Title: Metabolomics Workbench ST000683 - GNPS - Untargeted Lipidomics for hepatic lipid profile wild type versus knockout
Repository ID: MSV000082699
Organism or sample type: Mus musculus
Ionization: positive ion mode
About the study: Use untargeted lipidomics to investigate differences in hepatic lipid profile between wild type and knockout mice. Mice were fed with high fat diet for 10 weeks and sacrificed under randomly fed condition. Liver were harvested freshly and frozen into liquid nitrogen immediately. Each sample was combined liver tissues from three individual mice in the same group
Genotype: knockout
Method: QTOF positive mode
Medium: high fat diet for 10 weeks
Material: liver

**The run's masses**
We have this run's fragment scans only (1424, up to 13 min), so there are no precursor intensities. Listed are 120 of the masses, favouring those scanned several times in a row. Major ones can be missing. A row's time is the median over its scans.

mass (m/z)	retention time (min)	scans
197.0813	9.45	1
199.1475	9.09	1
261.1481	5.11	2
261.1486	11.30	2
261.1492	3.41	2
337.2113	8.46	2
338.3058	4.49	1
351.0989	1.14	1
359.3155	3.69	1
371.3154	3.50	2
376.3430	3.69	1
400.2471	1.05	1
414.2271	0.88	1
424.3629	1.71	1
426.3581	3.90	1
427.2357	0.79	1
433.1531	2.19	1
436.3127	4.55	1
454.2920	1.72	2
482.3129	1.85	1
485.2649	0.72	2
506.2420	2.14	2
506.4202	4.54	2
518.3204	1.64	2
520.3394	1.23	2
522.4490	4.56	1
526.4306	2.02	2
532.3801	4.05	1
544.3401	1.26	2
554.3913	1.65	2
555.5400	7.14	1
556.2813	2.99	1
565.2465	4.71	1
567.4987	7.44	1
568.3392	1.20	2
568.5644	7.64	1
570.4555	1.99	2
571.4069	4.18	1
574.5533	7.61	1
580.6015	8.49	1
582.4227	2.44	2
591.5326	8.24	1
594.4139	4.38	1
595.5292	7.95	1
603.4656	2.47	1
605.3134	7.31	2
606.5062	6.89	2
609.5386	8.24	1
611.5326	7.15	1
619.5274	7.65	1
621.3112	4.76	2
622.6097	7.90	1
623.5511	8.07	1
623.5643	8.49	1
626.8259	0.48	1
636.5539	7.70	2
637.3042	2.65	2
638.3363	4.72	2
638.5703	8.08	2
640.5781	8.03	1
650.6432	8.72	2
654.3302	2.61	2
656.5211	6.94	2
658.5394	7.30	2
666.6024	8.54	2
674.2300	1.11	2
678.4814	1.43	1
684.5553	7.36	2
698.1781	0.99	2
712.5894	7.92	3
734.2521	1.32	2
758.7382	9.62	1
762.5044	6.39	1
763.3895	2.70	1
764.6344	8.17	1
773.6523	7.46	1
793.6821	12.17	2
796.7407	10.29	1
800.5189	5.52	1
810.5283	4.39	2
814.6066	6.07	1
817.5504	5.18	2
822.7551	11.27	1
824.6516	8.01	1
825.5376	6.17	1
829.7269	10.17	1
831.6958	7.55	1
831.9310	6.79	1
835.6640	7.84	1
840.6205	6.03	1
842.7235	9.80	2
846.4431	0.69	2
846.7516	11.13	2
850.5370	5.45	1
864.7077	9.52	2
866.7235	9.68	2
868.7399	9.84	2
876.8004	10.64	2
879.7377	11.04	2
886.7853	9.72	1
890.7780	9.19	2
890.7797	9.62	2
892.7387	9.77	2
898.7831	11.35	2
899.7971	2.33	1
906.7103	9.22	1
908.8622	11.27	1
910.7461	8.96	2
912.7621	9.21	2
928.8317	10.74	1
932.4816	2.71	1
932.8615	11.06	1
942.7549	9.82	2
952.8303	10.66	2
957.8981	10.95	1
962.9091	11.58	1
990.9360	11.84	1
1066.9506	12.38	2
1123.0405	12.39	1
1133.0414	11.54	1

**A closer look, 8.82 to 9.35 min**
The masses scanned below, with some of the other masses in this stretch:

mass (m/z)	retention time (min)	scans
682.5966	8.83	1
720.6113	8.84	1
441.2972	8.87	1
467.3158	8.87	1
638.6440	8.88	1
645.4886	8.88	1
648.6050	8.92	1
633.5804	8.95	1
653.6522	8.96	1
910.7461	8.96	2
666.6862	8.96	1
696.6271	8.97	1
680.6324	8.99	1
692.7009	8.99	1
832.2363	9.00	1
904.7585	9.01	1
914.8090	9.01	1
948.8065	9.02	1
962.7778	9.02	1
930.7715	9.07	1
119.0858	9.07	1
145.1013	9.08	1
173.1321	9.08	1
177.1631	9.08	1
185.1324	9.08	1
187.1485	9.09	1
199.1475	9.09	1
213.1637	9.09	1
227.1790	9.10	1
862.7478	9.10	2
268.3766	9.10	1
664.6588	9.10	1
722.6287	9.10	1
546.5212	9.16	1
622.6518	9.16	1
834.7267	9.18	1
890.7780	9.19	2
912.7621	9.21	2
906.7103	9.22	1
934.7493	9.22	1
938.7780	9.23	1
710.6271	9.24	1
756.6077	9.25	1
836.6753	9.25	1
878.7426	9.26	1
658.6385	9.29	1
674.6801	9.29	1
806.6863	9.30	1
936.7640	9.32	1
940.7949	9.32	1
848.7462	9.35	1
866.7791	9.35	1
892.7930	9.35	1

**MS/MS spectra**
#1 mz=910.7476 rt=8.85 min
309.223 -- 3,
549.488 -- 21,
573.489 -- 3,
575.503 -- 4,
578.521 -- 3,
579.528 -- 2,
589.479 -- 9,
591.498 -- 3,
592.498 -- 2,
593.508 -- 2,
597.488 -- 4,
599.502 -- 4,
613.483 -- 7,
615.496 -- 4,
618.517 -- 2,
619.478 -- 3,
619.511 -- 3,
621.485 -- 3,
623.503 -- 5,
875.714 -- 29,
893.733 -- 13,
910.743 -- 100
C57H100NO7+; most likely C57H96O7 as [M+NH4]+. No structure assigned. A better scan would help confirm this.
Annotated peaks: 910.743: precursor | 875.714: C57H95O6+ (loss of H2O + NH3) | 623.503: C41H67O4+ | 621.485: C41H65O4+ | 619.511: C42H67O3+ | 619.478: C37H65NO6+• | 615.496: C39H67O5+ | 613.483: C39H65O5+ | 599.502: C39H67O4+ | 597.488: C39H65O4+ | 592.498: C36H66NO5+ | 591.498: C37H67O5+ | 589.479: C37H65O5+ | 575.503: C37H67O4+ | 573.489: C37H65O4+ | 549.488: C35H65O4+ | 309.223: C22H29O+

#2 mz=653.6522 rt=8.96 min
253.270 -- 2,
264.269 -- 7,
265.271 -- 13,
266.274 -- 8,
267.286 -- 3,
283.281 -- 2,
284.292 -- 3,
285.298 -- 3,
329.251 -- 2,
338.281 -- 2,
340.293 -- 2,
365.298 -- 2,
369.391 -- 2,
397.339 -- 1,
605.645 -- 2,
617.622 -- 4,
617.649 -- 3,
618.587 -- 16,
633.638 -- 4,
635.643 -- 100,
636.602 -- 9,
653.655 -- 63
Mass differences fit H2O to 635.643. Ranked ion formulas (unconfirmed): C41H85N2O3+, score 0.80. If right, neutral C41H84N2O3, [M+H]+. Under C41H85N2O3+: fragment formulas: 635.643 C41H83N2O2+, 264.269 C18H34N+.

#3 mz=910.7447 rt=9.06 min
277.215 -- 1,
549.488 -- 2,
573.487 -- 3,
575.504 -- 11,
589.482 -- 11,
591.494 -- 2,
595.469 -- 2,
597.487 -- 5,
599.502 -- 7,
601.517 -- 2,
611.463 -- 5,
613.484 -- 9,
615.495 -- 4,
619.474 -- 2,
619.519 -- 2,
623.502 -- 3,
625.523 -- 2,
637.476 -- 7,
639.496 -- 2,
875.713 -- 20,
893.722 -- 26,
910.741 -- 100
Mass differences fit NH3 to 893.722, H2O + NH3 to 875.713.

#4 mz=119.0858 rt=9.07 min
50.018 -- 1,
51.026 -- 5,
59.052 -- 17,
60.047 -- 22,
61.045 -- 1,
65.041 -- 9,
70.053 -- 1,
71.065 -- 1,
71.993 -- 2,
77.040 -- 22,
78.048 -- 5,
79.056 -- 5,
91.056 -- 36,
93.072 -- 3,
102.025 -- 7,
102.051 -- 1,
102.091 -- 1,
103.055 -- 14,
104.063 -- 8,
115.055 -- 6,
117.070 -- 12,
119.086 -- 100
Ion formula C9H11+; adduct and structure open. Possibly formed in the source.

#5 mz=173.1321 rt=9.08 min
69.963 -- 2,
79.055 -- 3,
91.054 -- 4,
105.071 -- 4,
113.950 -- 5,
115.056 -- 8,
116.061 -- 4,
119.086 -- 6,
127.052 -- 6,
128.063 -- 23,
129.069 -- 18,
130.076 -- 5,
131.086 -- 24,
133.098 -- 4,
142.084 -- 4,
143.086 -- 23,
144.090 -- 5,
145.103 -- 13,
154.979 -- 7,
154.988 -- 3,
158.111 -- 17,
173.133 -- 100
Ion formula C13H17+; adduct and structure open.

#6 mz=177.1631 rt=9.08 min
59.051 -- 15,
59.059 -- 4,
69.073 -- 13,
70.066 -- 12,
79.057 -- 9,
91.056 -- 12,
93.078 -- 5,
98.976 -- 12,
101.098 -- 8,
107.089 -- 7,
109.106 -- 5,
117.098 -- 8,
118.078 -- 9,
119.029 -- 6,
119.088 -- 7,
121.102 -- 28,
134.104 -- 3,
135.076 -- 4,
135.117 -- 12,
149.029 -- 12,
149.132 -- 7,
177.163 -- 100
Mass differences fit C2H4 to 149.132, C3H6 to 135.117. Fragments with one fitting formula: 135.117 C10H15+, 121.102 C9H13+.

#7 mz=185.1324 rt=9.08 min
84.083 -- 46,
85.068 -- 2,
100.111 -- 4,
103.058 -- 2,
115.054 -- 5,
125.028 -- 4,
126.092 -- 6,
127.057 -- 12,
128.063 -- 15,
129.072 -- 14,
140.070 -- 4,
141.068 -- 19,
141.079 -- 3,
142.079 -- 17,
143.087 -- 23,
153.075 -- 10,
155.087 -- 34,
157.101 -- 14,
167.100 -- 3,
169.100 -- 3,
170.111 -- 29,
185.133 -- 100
Ion formula probably C14H17+.

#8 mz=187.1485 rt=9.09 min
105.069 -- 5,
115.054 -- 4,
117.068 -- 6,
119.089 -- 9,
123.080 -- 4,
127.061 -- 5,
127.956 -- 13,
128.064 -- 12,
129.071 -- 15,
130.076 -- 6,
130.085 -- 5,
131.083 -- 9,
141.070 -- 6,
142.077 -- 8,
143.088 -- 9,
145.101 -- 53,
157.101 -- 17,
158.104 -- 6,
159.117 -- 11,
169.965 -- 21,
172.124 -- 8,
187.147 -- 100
Ion formula probably C14H19+. The call may need more than this one scan.

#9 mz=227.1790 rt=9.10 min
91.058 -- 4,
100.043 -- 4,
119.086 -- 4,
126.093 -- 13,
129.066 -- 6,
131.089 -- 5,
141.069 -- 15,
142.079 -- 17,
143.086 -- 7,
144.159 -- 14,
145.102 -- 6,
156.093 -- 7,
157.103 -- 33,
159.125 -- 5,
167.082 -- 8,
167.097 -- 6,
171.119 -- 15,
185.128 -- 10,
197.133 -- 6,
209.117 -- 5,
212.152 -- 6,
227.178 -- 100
Ion formula C17H23+; adduct and structure open. A better scan would help confirm this.

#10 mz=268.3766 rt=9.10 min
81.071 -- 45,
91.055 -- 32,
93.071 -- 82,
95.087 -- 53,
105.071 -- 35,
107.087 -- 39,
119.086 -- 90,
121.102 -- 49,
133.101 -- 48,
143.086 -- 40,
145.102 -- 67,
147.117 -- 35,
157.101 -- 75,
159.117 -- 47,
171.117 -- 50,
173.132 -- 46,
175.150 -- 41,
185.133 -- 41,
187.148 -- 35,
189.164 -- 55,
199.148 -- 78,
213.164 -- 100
No annotation.

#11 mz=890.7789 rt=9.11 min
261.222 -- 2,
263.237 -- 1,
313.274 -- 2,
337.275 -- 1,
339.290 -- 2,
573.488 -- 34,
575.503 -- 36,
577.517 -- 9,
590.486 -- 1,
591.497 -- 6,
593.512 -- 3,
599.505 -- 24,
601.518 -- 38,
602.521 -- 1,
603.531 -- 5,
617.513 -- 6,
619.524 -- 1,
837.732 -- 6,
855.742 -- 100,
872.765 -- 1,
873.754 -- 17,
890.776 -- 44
C55H104NO7+; most likely C55H100O7 as [M+NH4]+. No structure assigned.
Annotated peaks: 890.776: precursor | 873.754: C55H101O7+ (loss of NH3) | 855.742: C55H99O6+ (loss of H2O + NH3) | 837.732: C55H97O5+ (loss of 2 H2O + NH3) | 617.513: C39H69O5+ | 603.531: C39H71O4+ | 601.518: C39H69O4+ | 591.497: C37H67O5+ | 577.517: C37H69O4+ | 575.503: C37H67O4+ | 573.488: C37H65O4+

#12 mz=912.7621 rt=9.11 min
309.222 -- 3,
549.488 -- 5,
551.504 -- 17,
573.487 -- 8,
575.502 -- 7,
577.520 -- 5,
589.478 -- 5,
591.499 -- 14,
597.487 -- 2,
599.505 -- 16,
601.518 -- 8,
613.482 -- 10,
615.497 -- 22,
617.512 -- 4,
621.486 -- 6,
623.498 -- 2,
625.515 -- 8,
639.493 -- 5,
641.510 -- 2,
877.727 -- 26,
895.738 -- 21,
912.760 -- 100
Ion formula probably C57H102NO7+.
Annotated peaks: 912.760: precursor | 895.738: C57H99O7+ (loss of NH3) | 877.727: C57H97O6+ (loss of H2O + NH3) | 641.510: C41H69O5+ | 625.515: C41H69O4+ | 617.512: C39H69O5+ | 615.497: C39H67O5+ | 613.482: C39H65O5+ | 601.518: C39H69O4+ | 599.505: C39H67O4+ | 597.487: C39H65O4+ | 591.499: C37H67O5+ | 577.520: C37H69O4+ | 575.502: C37H67O4+ | 573.487: C37H65O4+ | 551.504: C35H67O4+ | 549.488: C35H65O4+ | 309.222: C22H29O+

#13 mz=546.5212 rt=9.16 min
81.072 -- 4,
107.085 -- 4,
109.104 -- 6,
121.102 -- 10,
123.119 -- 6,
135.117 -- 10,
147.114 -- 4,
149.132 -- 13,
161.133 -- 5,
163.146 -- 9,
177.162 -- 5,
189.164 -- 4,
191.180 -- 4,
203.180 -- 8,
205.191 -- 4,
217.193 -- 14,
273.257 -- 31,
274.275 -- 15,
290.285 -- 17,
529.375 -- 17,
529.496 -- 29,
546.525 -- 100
Ion formula C36H68NO2+; adduct and structure open. A better scan would help confirm this.
Annotated peaks: 546.525: precursor | 529.496: C36H65O2+ (loss of NH3) | 290.285: C20H36N+ | 274.275: C16H36NO2+ | 273.257: C20H33+ | 203.180: C15H23+ | 191.180: C14H23+ | 189.164: C14H21+ | 161.133: C12H17+ | 149.132: C11H17+ | 135.117: C10H15+ | 121.102: C9H13+ | 107.085: C8H11+

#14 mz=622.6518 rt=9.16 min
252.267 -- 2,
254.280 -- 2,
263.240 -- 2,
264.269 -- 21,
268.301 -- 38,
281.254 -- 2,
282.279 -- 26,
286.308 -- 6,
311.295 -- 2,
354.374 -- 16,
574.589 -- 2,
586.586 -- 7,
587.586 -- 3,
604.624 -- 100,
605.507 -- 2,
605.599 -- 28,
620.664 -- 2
Ion formula probably C41H84NO2+. A better scan would help confirm this.

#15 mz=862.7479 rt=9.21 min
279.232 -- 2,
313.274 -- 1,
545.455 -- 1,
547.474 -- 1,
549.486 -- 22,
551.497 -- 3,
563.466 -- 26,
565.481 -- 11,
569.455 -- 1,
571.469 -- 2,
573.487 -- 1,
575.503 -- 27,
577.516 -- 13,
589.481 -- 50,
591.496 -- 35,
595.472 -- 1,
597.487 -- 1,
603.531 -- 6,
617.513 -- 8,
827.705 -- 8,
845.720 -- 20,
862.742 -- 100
Level 3: C53H96O7 | [M+NH4]+ | TG 50:3;O or isomer.
Annotated peaks: 862.742: precursor | 845.720: C53H97O7+ (loss of NH3) | 589.481: C37H65O5+ | 575.503: C37H67O4+ | 565.481: C35H65O5+ | 563.466: C35H63O5+ | 549.486: C35H65O4+

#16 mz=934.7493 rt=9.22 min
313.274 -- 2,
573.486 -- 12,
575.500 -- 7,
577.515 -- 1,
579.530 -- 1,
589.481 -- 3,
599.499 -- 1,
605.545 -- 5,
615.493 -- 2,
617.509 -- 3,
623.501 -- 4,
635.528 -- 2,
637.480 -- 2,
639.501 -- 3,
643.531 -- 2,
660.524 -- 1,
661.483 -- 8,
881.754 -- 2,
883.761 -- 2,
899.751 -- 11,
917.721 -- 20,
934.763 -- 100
Ion formula probably C57H101NNaO7+. Another ion of the same compound would help confirm this.
Annotated peaks: 917.721: C57H98NaO7+ (loss of NH3) | 883.761: C56H101NO6+• | 881.754: C57H101O6+ (loss of NNaO) | 661.483: C41H66NaO5+ | 660.524: C40H70NO6+ | 617.509: C37H70NaO5+ | 615.493: C37H68NaO5+ | 605.545: C37H74NaO4+ | 579.530: C35H72NaO4+ | 313.274: C19H37O3+

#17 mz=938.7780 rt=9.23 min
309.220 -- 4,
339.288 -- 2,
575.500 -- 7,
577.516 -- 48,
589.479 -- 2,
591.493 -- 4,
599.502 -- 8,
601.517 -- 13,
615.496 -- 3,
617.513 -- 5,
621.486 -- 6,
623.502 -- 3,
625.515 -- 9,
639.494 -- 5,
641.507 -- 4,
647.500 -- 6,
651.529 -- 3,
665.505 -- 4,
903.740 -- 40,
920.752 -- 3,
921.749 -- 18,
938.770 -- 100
Mass differences fit NH3 to 921.749, H2O + NH3 to 903.740.

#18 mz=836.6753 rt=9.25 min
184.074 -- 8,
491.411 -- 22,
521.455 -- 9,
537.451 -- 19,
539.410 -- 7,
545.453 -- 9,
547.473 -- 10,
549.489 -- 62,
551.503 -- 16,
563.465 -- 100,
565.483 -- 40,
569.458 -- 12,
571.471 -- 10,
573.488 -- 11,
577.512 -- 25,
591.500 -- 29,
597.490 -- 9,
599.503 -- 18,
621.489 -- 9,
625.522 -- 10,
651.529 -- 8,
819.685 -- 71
Ion formula probably C53H90NO6+.
Annotated peaks: 625.522: C41H69O4+ | 621.489: C41H65O4+ | 599.503: C39H67O4+ | 597.490: C39H65O4+ | 591.500: C37H67O5+ | 573.488: C37H65O4+ | 571.471: C37H63O4+ | 569.458: C37H61O4+ | 565.483: C35H65O5+ | 563.465: C35H63O5+ | 551.503: C35H67O4+ | 549.489: C35H65O4+ | 547.473: C35H63O4+ | 545.453: C35H61O4+ | 539.410: C35H55O4+ | 537.451: C33H61O5+ | 521.455: C33H61O4+ | 491.411: C31H55O4+

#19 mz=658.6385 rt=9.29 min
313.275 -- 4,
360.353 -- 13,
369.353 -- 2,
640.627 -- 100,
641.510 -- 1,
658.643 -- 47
Mass differences fit H2O to 640.627. Ranked ion formulas (unconfirmed): C40H84NO5+, score 0.37.

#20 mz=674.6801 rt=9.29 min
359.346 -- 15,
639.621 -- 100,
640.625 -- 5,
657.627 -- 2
Likely inorganic or metal-containing ion.

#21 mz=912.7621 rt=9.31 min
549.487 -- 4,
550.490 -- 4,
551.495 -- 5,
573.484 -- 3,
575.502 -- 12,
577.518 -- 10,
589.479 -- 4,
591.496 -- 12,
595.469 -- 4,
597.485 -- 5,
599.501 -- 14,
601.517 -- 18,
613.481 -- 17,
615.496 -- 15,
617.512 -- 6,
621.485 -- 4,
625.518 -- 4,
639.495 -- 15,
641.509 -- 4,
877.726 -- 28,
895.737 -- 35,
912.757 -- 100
Mass differences fit NH3 to 895.737, H2O + NH3 to 877.726. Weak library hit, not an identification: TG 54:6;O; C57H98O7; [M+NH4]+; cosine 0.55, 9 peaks. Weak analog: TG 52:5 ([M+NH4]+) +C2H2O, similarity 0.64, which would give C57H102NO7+.

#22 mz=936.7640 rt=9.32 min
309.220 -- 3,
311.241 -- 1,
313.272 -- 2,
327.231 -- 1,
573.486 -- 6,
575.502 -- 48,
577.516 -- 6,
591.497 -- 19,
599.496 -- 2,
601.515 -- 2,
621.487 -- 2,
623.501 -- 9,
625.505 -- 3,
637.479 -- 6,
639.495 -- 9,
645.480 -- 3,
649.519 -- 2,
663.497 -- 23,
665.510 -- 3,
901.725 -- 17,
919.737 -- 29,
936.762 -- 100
Ion formula probably C59H102NO7+.
Annotated peaks: 936.762: precursor | 919.737: C59H99O7+ (loss of NH3) | 901.725: C59H97O6+ (loss of H2O + NH3) | 665.510: C43H69O5+ | 663.497: C43H67O5+ | 639.495: C41H67O5+ | 637.479: C41H65O5+ | 625.505: C37H69O7+ | 623.501: C41H67O4+ | 601.515: C39H69O4+ | 591.497: C37H67O5+ | 577.516: C37H69O4+ | 575.502: C37H67O4+ | 573.486: C37H65O4+ | 309.220: C22H29O+

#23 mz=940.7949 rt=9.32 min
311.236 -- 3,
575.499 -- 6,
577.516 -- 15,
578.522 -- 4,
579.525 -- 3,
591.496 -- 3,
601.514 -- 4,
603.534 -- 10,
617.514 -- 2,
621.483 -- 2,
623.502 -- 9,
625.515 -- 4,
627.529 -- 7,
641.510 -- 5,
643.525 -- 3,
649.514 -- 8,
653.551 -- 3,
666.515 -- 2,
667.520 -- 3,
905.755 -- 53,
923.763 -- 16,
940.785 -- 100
Ion formula probably C59H106NO7+.
Annotated peaks: 905.755: C59H101O6+ (loss of H2O + NH3) | 653.551: C43H73O4+ | 641.510: C41H69O5+ | 625.515: C41H69O4+ | 623.502: C41H67O4+ | 603.534: C39H71O4+ | 591.496: C37H67O5+ | 577.516: C37H69O4+ | 311.236: C22H31O+

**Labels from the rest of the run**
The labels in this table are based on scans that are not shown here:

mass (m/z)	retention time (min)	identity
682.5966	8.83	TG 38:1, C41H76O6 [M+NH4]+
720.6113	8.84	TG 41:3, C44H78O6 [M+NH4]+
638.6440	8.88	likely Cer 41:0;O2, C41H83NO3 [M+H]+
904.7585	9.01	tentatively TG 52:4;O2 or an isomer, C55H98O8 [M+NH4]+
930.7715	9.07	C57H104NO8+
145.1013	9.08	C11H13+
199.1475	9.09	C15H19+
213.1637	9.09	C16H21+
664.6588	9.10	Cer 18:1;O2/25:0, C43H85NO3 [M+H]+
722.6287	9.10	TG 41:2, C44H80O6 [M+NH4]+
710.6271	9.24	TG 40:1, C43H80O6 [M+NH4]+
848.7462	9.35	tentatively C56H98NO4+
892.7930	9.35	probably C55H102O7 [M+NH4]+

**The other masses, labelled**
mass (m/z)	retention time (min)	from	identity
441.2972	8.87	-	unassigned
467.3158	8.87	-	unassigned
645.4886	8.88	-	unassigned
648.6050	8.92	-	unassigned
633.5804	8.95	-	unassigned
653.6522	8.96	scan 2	unassigned
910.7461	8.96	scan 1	probably C57H96O7 [M+NH4]+
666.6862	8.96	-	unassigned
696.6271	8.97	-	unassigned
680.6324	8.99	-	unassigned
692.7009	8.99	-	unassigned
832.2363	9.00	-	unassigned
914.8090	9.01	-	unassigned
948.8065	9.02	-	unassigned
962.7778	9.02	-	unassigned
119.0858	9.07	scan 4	probably C9H11+
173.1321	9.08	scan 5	probably C13H17+
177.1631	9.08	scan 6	unassigned
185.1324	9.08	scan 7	tentatively C14H17+
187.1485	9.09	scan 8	tentatively C14H19+
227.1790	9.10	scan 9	probably C17H23+
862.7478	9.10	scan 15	tentatively TG 50:3;O or an isomer, C53H96O7 [M+NH4]+
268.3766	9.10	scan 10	unassigned
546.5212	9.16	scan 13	probably C36H68NO2+
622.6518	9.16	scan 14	tentatively C41H84NO2+
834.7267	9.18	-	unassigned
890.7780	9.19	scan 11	probably C55H100O7 [M+NH4]+
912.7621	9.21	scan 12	tentatively C57H102NO7+
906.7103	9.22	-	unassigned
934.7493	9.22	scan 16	tentatively C57H101NNaO7+
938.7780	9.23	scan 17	unassigned
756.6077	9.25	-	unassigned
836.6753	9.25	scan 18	tentatively C53H90NO6+
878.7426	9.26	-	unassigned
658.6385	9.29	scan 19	unassigned
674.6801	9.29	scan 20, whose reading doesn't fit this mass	unassigned
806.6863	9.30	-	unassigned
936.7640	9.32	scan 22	tentatively C59H102NO7+
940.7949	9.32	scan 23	tentatively C59H106NO7+
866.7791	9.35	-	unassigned